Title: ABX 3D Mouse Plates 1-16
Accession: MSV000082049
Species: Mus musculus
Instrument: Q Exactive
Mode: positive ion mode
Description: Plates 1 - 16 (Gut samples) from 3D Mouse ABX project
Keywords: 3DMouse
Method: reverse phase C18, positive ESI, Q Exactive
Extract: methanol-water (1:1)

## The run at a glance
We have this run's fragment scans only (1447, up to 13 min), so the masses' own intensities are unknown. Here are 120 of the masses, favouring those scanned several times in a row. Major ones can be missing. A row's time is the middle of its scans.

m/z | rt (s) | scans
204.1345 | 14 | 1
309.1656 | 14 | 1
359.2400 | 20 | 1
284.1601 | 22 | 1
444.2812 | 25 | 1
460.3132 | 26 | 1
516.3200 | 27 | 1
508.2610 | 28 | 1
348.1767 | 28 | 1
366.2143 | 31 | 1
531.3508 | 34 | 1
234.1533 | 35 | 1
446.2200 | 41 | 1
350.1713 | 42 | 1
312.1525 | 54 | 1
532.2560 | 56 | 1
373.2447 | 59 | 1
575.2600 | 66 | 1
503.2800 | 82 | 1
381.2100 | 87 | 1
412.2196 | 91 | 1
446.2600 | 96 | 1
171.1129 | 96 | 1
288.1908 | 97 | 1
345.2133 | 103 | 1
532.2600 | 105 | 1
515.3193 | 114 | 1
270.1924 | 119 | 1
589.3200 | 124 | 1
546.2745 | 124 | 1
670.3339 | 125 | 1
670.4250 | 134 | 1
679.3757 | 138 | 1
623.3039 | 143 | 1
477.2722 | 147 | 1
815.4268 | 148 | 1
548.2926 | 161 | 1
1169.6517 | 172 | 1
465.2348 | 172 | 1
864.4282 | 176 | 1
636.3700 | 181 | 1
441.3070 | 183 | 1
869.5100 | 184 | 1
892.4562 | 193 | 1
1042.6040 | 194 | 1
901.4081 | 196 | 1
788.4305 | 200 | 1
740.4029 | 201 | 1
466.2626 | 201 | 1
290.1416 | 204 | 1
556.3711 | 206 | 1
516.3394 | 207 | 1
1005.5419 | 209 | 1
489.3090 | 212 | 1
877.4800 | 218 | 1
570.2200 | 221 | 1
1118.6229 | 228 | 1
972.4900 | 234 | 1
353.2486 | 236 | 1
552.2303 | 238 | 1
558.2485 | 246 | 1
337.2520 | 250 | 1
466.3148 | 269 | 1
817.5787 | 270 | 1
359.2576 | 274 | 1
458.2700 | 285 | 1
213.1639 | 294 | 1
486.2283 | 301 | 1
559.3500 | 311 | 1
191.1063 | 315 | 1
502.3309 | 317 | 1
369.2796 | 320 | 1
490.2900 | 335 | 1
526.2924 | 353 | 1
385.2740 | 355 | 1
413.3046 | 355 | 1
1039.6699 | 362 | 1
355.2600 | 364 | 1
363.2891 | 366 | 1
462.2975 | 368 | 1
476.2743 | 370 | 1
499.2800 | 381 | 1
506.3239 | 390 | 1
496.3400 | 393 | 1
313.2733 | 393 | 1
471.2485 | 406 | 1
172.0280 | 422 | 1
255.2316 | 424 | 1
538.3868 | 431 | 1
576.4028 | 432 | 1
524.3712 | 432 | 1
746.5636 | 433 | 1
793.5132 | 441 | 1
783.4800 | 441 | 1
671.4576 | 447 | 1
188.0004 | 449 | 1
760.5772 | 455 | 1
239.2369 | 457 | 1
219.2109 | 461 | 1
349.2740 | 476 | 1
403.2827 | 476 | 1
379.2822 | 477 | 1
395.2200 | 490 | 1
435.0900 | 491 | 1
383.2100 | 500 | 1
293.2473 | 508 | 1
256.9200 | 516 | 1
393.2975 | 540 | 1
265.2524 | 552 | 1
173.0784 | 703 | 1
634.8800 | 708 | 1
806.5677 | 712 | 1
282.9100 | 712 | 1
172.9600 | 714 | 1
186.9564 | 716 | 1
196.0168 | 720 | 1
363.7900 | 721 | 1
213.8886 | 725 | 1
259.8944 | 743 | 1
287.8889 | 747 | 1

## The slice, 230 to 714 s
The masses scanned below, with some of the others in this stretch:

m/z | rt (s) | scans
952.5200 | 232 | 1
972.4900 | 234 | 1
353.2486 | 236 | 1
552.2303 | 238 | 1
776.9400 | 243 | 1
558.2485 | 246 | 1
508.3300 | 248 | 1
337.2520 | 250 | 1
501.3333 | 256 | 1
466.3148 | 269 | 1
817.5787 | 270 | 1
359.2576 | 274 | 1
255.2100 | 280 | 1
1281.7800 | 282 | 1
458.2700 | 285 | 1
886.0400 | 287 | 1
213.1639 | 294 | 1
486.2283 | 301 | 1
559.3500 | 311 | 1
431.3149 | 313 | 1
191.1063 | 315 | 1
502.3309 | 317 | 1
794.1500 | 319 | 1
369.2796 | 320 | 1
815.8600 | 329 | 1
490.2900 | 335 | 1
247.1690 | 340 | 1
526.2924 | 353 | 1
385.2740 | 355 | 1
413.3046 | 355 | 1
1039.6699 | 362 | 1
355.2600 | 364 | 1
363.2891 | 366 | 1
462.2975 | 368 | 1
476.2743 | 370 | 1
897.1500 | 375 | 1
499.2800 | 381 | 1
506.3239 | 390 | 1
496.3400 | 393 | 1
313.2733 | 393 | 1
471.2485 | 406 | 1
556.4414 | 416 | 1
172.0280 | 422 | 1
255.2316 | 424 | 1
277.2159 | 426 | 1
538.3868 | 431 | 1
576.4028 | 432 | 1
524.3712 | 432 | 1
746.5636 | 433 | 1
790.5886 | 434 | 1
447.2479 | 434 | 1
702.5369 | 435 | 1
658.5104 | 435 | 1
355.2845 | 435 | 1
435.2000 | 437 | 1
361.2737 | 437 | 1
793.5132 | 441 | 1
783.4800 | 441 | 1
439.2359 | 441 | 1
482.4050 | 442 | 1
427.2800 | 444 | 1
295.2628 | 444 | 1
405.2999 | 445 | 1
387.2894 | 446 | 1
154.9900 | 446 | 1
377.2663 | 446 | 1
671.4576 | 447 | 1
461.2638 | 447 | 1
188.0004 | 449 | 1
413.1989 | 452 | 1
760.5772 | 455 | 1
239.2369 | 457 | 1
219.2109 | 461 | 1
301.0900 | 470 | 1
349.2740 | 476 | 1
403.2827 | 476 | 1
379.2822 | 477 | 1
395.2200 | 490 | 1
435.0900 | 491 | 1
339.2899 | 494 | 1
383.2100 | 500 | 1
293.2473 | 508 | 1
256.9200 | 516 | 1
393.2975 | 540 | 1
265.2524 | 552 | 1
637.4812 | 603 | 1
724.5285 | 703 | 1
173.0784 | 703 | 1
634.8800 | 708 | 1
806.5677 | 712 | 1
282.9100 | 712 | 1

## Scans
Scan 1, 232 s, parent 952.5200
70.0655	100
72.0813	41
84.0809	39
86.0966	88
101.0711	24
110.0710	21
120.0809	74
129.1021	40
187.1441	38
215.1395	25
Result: Fragments with one fitting formula: 120.0809 C8H10N+, 110.0710 C5H8N3+, 101.0711 C4H9N2O+, 86.0966 C5H12N+, 84.0809 C5H10N+, 72.0813 C4H10N+, 70.0655 C4H8N+. Commonly read as 120.0809 (phenylalanine immonium), 110.0710 (histidine immonium), 86.0966 (leucine or isoleucine immonium), though other structures fit.

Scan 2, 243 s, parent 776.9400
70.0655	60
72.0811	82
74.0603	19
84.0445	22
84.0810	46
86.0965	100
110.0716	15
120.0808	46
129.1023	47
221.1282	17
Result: Fragments with one fitting formula: 120.0808 C8H10N+, 110.0716 C5H8N3+, 86.0965 C5H12N+, 84.0810 C5H10N+, 84.0445 C4H6NO+, 74.0603 C3H8NO+, 72.0811 C4H10N+, 70.0655 C4H8N+. Commonly read as 120.0808 (phenylalanine immonium), 110.0716 (histidine immonium), 86.0965 (leucine or isoleucine immonium), though other structures fit.

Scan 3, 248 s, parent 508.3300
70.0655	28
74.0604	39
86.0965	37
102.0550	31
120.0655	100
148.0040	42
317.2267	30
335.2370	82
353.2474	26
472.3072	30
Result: Ion C28H46NO7+, likely [M+H]+ of C28H45NO7; structure open. Estimated probability 0.88. Class: Steroids and steroid derivatives.
Annotated peaks: 70.0655 C4H8N+; 74.0604 C3H8NO+; 86.0965 C5H12N+; 102.0550 C4H8NO2+; 120.0655 C4H10NO3+; 472.3072 C28H42NO5+ (2 H2O lost)

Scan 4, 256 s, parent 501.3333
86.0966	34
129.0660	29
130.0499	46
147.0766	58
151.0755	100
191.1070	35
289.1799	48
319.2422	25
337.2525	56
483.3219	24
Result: [M+H-2H2O]+ of C29H48N2O7; probably Gln-CA, CC(CCC(=O)NC(CCC(N)=O)C(=O)O)C1CCC2C3C(O)CC4CC(O)CCC4(C)C3CC(O)C12C or a near isomer. Estimated probability 0.74. Class: Steroids and steroid derivatives. A better scan would help confirm this.
Annotated peaks: 86.0966 C5H12N+; 129.0660 C5H9N2O2+; 130.0499 C5H8NO3+; 147.0766 C5H11N2O3+; 151.0755 C9H11O2+; 191.1070 C12H15O2+; 289.1799 C18H25O3+; 319.2422 C24H31+ (C5H14N2O5 lost); 337.2525 C24H33O+ (C5H12N2O4 lost); 483.3219 C29H43N2O4+ (H2O lost)
Possible structures for C29H48N2O7 [M+H-2H2O]+ (probability): 0.42 Gln-CA, CC(CCC(=O)NC(CCC(N)=O)C(=O)O)C1CCC2C3C(O)CC4CC(O)CCC4(C)C3CC(O)C12C; 0.58 something else

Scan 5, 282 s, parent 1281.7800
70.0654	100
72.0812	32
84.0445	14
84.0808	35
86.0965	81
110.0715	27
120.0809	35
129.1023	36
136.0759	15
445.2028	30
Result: Fragments with one fitting formula: 136.0759 C8H10NO+, 120.0809 C8H10N+, 110.0715 C5H8N3+, 86.0965 C5H12N+, 84.0808 C5H10N+, 84.0445 C4H6NO+, 72.0812 C4H10N+, 70.0654 C4H8N+. Commonly read as 136.0759 (tyrosine immonium), 120.0809 (phenylalanine immonium), 110.0715 (histidine immonium), though other structures fit.

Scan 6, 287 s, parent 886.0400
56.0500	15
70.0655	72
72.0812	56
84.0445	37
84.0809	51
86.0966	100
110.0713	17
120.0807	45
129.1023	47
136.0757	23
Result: Fragments with one fitting formula: 136.0757 C8H10NO+, 120.0807 C8H10N+, 110.0713 C5H8N3+, 86.0966 C5H12N+, 84.0809 C5H10N+, 84.0445 C4H6NO+, 72.0812 C4H10N+, 70.0655 C4H8N+, 56.0500 C3H6N+. Commonly read as 136.0757 (tyrosine immonium), 120.0807 (phenylalanine immonium), 110.0713 (histidine immonium), though other structures fit.

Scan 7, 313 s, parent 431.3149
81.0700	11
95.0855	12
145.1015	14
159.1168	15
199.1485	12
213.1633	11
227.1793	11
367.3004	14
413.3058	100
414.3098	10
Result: Ion formula C27H43O4+; adduct and structure open. Estimated probability 1.00. Class: Steroids and steroid derivatives.
Annotated peaks: 81.0700 C6H9+; 95.0855 C7H11+; 145.1015 C11H13+; 159.1168 C12H15+; 199.1485 C15H19+; 213.1633 C16H21+; 227.1793 C17H23+; 367.3004 C26H39O+ (CH2O2 + H2O lost); 413.3058 C27H41O3+ (H2O lost)

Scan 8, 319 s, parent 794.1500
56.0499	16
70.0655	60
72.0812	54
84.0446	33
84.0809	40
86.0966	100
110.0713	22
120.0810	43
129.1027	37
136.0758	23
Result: Fragments with one fitting formula: 136.0758 C8H10NO+, 120.0810 C8H10N+, 110.0713 C5H8N3+, 86.0966 C5H12N+, 84.0809 C5H10N+, 84.0446 C4H6NO+, 72.0812 C4H10N+, 70.0655 C4H8N+, 56.0499 C3H6N+. Commonly read as 136.0758 (tyrosine immonium), 120.0810 (phenylalanine immonium), 110.0713 (histidine immonium), though other structures fit.

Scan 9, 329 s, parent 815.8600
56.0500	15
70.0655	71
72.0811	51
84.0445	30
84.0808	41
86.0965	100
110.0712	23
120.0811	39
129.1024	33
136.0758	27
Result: Fragments with one fitting formula: 136.0758 C8H10NO+, 120.0811 C8H10N+, 110.0712 C5H8N3+, 86.0965 C5H12N+, 84.0808 C5H10N+, 84.0445 C4H6NO+, 72.0811 C4H10N+, 70.0655 C4H8N+, 56.0500 C3H6N+. Commonly read as 136.0758 (tyrosine immonium), 120.0811 (phenylalanine immonium), 110.0712 (histidine immonium), though other structures fit.

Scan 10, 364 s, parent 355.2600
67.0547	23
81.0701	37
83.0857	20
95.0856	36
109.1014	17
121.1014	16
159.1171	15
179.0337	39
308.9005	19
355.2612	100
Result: Fragments with one fitting formula: 159.1171 C12H15+, 121.1014 C9H13+, 109.1014 C8H13+, 95.0856 C7H11+, 83.0857 C6H11+, 81.0701 C6H9+, 67.0547 C5H7+.

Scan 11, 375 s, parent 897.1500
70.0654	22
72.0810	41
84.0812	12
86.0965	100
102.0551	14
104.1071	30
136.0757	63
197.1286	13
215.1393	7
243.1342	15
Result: Fragments with one fitting formula: 136.0757 C8H10NO+, 104.1071 C5H14NO+, 102.0551 C4H8NO2+, 86.0965 C5H12N+, 84.0812 C5H10N+, 72.0810 C4H10N+, 70.0654 C4H8N+. Commonly read as 136.0757 (tyrosine immonium), 104.1071 (choline), 86.0965 (leucine or isoleucine immonium), though other structures fit.

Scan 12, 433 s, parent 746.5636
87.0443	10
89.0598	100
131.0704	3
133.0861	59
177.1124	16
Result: Ion C37H80NO13+, likely [M+NH4]+ of C37H76O13; structure open. Estimated probability 0.89. Class: Organooxygen compounds.
Annotated peaks: 87.0443 C4H7O2+; 89.0598 C4H9O2+; 133.0861 C6H13O3+; 177.1124 C8H17O4+
Possible structures for C37H76O13 [M+NH4]+ (probability): 0.46 CCCCCCCCCCCCCOCCOCCOCCOCCOCCOCCOCCOCCOCCOCCOCCOCCO; 0.04 CC(C)CCCCCCCCCCOCCOCCOCCOCCOCCOCCOCCOCCOCCOCCOCCOCCO; 0.50 something else

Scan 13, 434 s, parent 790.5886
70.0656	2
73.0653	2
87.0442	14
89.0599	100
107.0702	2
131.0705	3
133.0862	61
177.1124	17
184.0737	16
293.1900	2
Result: Ion formula probably C39H84NO14+. Estimated probability 0.58.
Annotated peaks: 87.0442 C4H7O2+; 89.0599 C4H9O2+; 133.0862 C6H13O3+; 177.1124 C8H17O4+
Possible structures for C39H80O14 [M+NH4]+ (probability): 0.47 CCCCCCCCCCCCCOCCOCCOCCOCCOCCOCCOCCOCCOCCOCCOCCOCCOCCO; 0.53 something else

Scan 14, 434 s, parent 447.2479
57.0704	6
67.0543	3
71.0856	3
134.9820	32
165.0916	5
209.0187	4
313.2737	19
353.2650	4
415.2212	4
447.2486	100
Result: Tentatively CCCCCCCCCCCCCCCC(=O)OCC(O)COP(=O)(O)OC or a related isomer (C20H41O7P, [M+Na]+). Estimated probability 0.56. Class: Glycerophospholipids.
Annotated peaks: 57.0704 C4H9+; 67.0543 C5H7+; 71.0856 C5H11+; 134.9820 CH5NaO4P+; 165.0916 C10H13O2+; 209.0187 C4H11NaO6P+; 313.2737 C19H37O3+ (CH4NaO4P lost); 353.2650 C19H38NaO4+ (CH3O3P lost); 415.2212 C19H37NaO6P+ (CH4O lost); 447.2486 C20H41NaO7P+ precursor

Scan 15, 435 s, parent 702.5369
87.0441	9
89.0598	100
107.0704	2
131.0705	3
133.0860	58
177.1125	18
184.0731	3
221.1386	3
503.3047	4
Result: Ion C35H76NO12+, likely [M+NH4]+ of C35H72O12; structure open. Estimated probability 0.86. Class: Organooxygen compounds.
Annotated peaks: 87.0441 C4H7O2+; 89.0598 C4H9O2+; 133.0860 C6H13O3+; 177.1125 C8H17O4+
Possible structures for C35H72O12 [M+NH4]+ (probability): 0.46 CCCCCCCCCCCCCOCCOCCOCCOCCOCCOCCOCCOCCOCCOCCOCCO; 0.04 CC(C)CCCCCCCCCCOCCOCCOCCOCCOCCOCCOCCOCCOCCOCCOCCO; 0.50 something else

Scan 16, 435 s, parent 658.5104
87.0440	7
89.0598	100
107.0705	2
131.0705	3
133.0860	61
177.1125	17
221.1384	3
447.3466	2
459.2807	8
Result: Ion C33H72NO11+, likely [M+NH4]+ of C33H68O11; structure open. Estimated probability 0.78. Class: Organooxygen compounds.
Annotated peaks: 87.0440 C4H7O2+; 89.0598 C4H9O2+; 133.0860 C6H13O3+; 177.1125 C8H17O4+; 459.2807 C20H43O11+ (C13H29N lost)
Possible structures for C33H68O11 [M+NH4]+ (probability): 0.23 C13-Alcohol-10-ethoxylate, CCCCCCCCCCCCCOCCOCCOCCOCCOCCOCCOCCOCCOCCOCCO; 0.20 CCCCCCCCCCCC(C)OCCOCCOCCOCCOCCOCCOCCOCCOCCOCCO; 0.05 CC(C)CCCCCCCCCCOCCOCCOCCOCCOCCOCCOCCOCCOCCOCCO; 0.52 something else

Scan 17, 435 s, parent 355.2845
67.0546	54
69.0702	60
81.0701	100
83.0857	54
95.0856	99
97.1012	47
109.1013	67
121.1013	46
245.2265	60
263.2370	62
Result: Ion C21H39O4+, likely [M+H]+ of C21H38O4; structure open. Estimated probability 0.97.
Annotated peaks: 67.0546 C5H7+; 69.0702 C5H9+; 81.0701 C6H9+; 83.0857 C6H11+; 95.0856 C7H11+; 97.1012 C7H13+; 109.1013 C8H13+; 121.1013 C9H13+; 245.2265 C18H29+; 263.2370 C18H31O+ (C3H8O3 lost)

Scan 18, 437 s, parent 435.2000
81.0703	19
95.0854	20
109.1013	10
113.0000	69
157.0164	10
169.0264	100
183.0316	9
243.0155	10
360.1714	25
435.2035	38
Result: Fragments with one fitting formula: 109.1013 C8H13+, 95.0854 C7H11+, 81.0703 C6H9+.

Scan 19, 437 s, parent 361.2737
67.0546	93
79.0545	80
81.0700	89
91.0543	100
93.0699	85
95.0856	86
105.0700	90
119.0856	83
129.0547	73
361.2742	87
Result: Likely the lipid MG 20:4 (C23H38O4, [M+H-H2O]+). Estimated probability 0.71.
Annotated peaks: 67.0546 C5H7+; 79.0545 C6H7+; 81.0700 C6H9+; 91.0543 C7H7+; 93.0699 C7H9+; 95.0856 C7H11+; 105.0700 C8H9+; 119.0856 C9H11+; 129.0547 C6H9O3+; 361.2742 C23H37O3+ precursor

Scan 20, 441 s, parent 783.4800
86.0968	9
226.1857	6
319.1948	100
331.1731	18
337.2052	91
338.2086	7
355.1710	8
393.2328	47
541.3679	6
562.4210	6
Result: Fragments with one fitting formula: 86.0968 C5H12N+.

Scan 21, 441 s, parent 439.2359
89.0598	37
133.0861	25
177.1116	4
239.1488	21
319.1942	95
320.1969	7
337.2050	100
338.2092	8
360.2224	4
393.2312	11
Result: Precursor loses CH2O2 to 393.2312. Fragments with one fitting formula: 133.0861 C6H13O3+, 89.0598 C4H9O2+. Commonly read as 133.0861 (polyethylene glycol unit), 89.0598 (polyethylene glycol unit), though other structures fit.

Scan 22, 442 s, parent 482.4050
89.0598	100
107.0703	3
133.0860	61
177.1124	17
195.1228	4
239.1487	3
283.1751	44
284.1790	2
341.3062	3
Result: Ion C25H56NO7+, likely [M+NH4]+ of C25H52O7; structure open. Estimated probability 0.89. Class: Organooxygen compounds.
Annotated peaks: 283.1751 C12H27O7+ (C13H29N lost)
Possible structures for C25H52O7 [M+NH4]+ (probability): 0.27 CCCCCCCCCCCCCOCCOCCOCCOCCOCCOCCO; 0.08 CCCCCCCCCCCC(C)OCCOCCOCCOCCOCCOCCO (in silico); 0.65 something else

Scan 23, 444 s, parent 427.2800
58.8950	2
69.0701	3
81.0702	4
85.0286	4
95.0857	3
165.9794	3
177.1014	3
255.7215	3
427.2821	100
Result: A weak lead: MG 22:5, C25H40O4, [M+Na]+. This ion alone may not settle the call. Estimated probability 0.80.
Annotated peaks: 69.0701 C5H9+; 81.0702 C6H9+; 85.0286 C4H5O2+; 95.0857 C7H11+; 427.2821 C25H40NaO4+ precursor

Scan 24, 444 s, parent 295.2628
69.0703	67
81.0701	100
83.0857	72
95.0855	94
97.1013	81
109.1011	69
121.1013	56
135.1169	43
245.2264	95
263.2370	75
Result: A weak lead: FA 18:1;O methyl ester, C19H36O3, [M+H-H2O]+. Estimated probability 0.66.
Annotated peaks: 69.0703 C5H9+; 81.0701 C6H9+; 83.0857 C6H11+; 95.0855 C7H11+; 97.1013 C7H13+ (C12H22O2 lost); 109.1011 C8H13+ (C11H22O2 lost); 121.1013 C9H13+ (C10H22O2 lost); 135.1169 C10H15+ (C9H20O2 lost); 245.2264 C18H29+; 263.2370 C18H31O+ (CH4O lost)

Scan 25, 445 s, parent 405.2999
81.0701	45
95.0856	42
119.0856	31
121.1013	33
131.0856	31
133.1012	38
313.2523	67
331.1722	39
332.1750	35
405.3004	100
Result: Ion C25H41O4+, likely [M+H]+ of C25H40O4; structure open. Estimated probability 0.92. Class: Glycerolipids.
Annotated peaks: 81.0701 C6H9+; 95.0856 C7H11+; 119.0856 C9H11+; 121.1013 C9H13+; 131.0856 C10H11+; 133.1012 C10H13+; 313.2523 C22H33O+ (C3H8O3 lost); 405.3004 C25H41O4+ precursor

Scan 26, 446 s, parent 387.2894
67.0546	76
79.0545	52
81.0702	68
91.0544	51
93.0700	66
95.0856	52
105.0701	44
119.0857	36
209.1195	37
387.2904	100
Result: Elutes with scan 25, and together they fit one molecule, C25H40O4, as [M+H]+ there and [M+H-H2O]+ here. A weak lead: MG 22:5, C25H40O4, [M+H-H2O]+. Estimated probability 0.58.
Annotated peaks: 67.0546 C5H7+; 79.0545 C6H7+; 81.0702 C6H9+; 91.0544 C7H7+; 93.0700 C7H9+; 95.0856 C7H11+; 105.0701 C8H9+; 119.0857 C9H11+; 387.2904 C25H39O3+ precursor

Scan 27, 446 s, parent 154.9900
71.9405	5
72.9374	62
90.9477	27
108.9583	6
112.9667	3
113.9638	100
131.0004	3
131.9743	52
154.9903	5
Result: Reads as inorganic or metal-containing ion. Estimated probability 0.80.

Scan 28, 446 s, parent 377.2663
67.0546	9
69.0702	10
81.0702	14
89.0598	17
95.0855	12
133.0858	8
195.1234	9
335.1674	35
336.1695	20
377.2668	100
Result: Ion formula probably C21H38NaO4+. This ion alone may not settle the call. Estimated probability 0.88.
Annotated peaks: 67.0546 C5H7+; 69.0702 C5H9+; 81.0702 C6H9+; 95.0855 C7H11+; 377.2668 C21H38NaO4+ precursor

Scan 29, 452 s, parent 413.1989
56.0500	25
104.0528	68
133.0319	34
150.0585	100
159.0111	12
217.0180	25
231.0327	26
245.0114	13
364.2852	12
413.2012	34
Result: Fragments with one fitting formula: 56.0500 C3H6N+.

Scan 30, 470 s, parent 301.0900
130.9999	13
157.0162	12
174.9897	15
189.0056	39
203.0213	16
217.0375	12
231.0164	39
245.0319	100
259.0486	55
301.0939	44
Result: Reads as metal adduct ion. Estimated probability 0.56.

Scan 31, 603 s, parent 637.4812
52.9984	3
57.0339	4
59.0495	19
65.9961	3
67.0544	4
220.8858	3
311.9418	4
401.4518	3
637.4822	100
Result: Candidate ion formulas, none certain: C41H65O5+ 0.33. Fragments with one fitting formula: 67.0544 C5H7+, 59.0495 C3H7O+, 57.0339 C3H5O+.

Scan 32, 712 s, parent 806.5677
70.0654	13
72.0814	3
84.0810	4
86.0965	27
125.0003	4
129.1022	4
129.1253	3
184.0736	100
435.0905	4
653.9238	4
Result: Fragments are those of a phosphatidylcholine. Mass fits PC 38:6, C46H80NO8P, as [M+H]+.
Annotated peaks: 70.0654 C4H8N+; 84.0810 C5H10N+; 86.0965 C5H12N+; 125.0003 C2H6O4P+; 184.0736 C5H15NO4P+

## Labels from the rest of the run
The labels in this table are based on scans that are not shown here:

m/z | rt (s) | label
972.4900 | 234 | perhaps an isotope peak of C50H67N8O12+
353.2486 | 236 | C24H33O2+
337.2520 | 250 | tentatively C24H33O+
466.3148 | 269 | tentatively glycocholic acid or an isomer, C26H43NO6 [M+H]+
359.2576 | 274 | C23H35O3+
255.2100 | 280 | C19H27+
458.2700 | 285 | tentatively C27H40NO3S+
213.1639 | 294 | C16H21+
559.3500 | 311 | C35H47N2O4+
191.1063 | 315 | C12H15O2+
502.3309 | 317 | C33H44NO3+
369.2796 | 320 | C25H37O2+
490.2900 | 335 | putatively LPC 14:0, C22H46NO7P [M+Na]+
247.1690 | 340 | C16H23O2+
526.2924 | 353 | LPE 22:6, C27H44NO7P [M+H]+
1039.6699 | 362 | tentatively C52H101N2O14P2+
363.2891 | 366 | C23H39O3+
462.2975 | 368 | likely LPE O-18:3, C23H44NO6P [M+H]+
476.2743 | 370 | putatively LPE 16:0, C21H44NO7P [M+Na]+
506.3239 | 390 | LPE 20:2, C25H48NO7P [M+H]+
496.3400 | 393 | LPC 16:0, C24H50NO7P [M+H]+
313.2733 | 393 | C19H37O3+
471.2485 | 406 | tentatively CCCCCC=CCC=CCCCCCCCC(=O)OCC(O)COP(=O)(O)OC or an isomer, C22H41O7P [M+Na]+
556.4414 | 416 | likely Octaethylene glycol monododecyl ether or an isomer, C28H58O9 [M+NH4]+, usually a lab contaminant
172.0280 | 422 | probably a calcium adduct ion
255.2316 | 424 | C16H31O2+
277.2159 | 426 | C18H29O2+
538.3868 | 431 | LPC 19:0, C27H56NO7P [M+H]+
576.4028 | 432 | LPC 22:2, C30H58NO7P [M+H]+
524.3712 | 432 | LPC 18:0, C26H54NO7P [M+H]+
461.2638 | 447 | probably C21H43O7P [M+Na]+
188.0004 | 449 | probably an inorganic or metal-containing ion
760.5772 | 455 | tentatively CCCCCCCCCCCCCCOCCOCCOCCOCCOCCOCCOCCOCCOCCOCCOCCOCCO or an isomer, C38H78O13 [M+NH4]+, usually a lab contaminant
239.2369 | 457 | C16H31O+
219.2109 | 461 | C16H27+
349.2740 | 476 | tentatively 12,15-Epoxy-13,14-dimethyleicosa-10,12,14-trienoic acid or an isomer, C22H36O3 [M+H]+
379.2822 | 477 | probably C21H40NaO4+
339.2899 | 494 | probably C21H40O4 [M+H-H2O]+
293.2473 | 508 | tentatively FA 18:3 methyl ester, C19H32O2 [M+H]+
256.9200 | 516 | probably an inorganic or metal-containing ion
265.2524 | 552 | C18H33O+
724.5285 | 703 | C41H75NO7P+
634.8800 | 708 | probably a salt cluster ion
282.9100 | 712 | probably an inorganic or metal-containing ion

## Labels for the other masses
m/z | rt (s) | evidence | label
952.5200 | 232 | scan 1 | unassigned
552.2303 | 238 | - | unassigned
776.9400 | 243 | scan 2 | unassigned
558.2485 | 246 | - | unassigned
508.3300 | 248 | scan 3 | probably C28H45NO7 [M+H]+
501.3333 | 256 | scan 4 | likely Gln-CA or an isomer, C29H48N2O7 [M+H-2H2O]+
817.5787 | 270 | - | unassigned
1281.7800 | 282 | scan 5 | unassigned
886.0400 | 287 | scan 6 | unassigned
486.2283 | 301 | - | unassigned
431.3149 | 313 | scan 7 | C27H43O4+
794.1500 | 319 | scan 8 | unassigned
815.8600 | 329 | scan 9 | unassigned
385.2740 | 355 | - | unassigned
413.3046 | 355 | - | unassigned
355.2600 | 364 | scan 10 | unassigned
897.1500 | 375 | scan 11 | unassigned
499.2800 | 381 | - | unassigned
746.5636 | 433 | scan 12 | probably C37H76O13 [M+NH4]+
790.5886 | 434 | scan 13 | tentatively C39H84NO14+
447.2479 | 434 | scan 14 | tentatively CCCCCCCCCCCCCCCC(=O)OCC(O)COP(=O)(O)OC or an isomer, C20H41O7P [M+Na]+
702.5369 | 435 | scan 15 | probably C35H72O12 [M+NH4]+
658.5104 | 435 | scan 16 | probably C33H68O11 [M+NH4]+
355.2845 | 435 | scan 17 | probably C21H38O4 [M+H]+
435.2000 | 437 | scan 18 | unassigned
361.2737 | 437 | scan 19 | likely MG 20:4, C23H38O4 [M+H-H2O]+
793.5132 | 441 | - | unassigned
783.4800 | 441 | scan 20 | unassigned
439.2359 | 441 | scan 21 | unassigned
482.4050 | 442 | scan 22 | probably C25H52O7 [M+NH4]+
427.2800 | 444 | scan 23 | tentatively MG 22:5, C25H40O4 [M+Na]+
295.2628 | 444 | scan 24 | tentatively FA 18:1;O methyl ester, C19H36O3 [M+H-H2O]+
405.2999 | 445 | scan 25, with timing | probably [M+H]+ of the molecule that gives 387.2894 (tentatively MG 22:5)
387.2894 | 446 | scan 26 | tentatively MG 22:5, C25H40O4 [M+H-H2O]+
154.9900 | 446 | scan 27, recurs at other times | probably an inorganic or metal-containing ion (perhaps background, or a peak's tail)
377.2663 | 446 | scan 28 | tentatively C21H38NaO4+
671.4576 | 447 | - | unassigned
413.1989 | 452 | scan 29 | unassigned
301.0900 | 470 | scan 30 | probably a metal adduct ion
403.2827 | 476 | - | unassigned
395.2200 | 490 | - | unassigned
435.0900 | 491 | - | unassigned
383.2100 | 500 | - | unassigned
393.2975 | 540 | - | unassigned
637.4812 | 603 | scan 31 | unassigned
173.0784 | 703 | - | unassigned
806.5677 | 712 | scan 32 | PC 38:6, C46H80NO8P [M+H]+

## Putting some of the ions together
- At 446 s, 2 masses probably come from one molecule, tentatively MG 22:5 (C25H40O4): 387.2894 [M+H-H2O]+ and 405.2999 [M+H]+.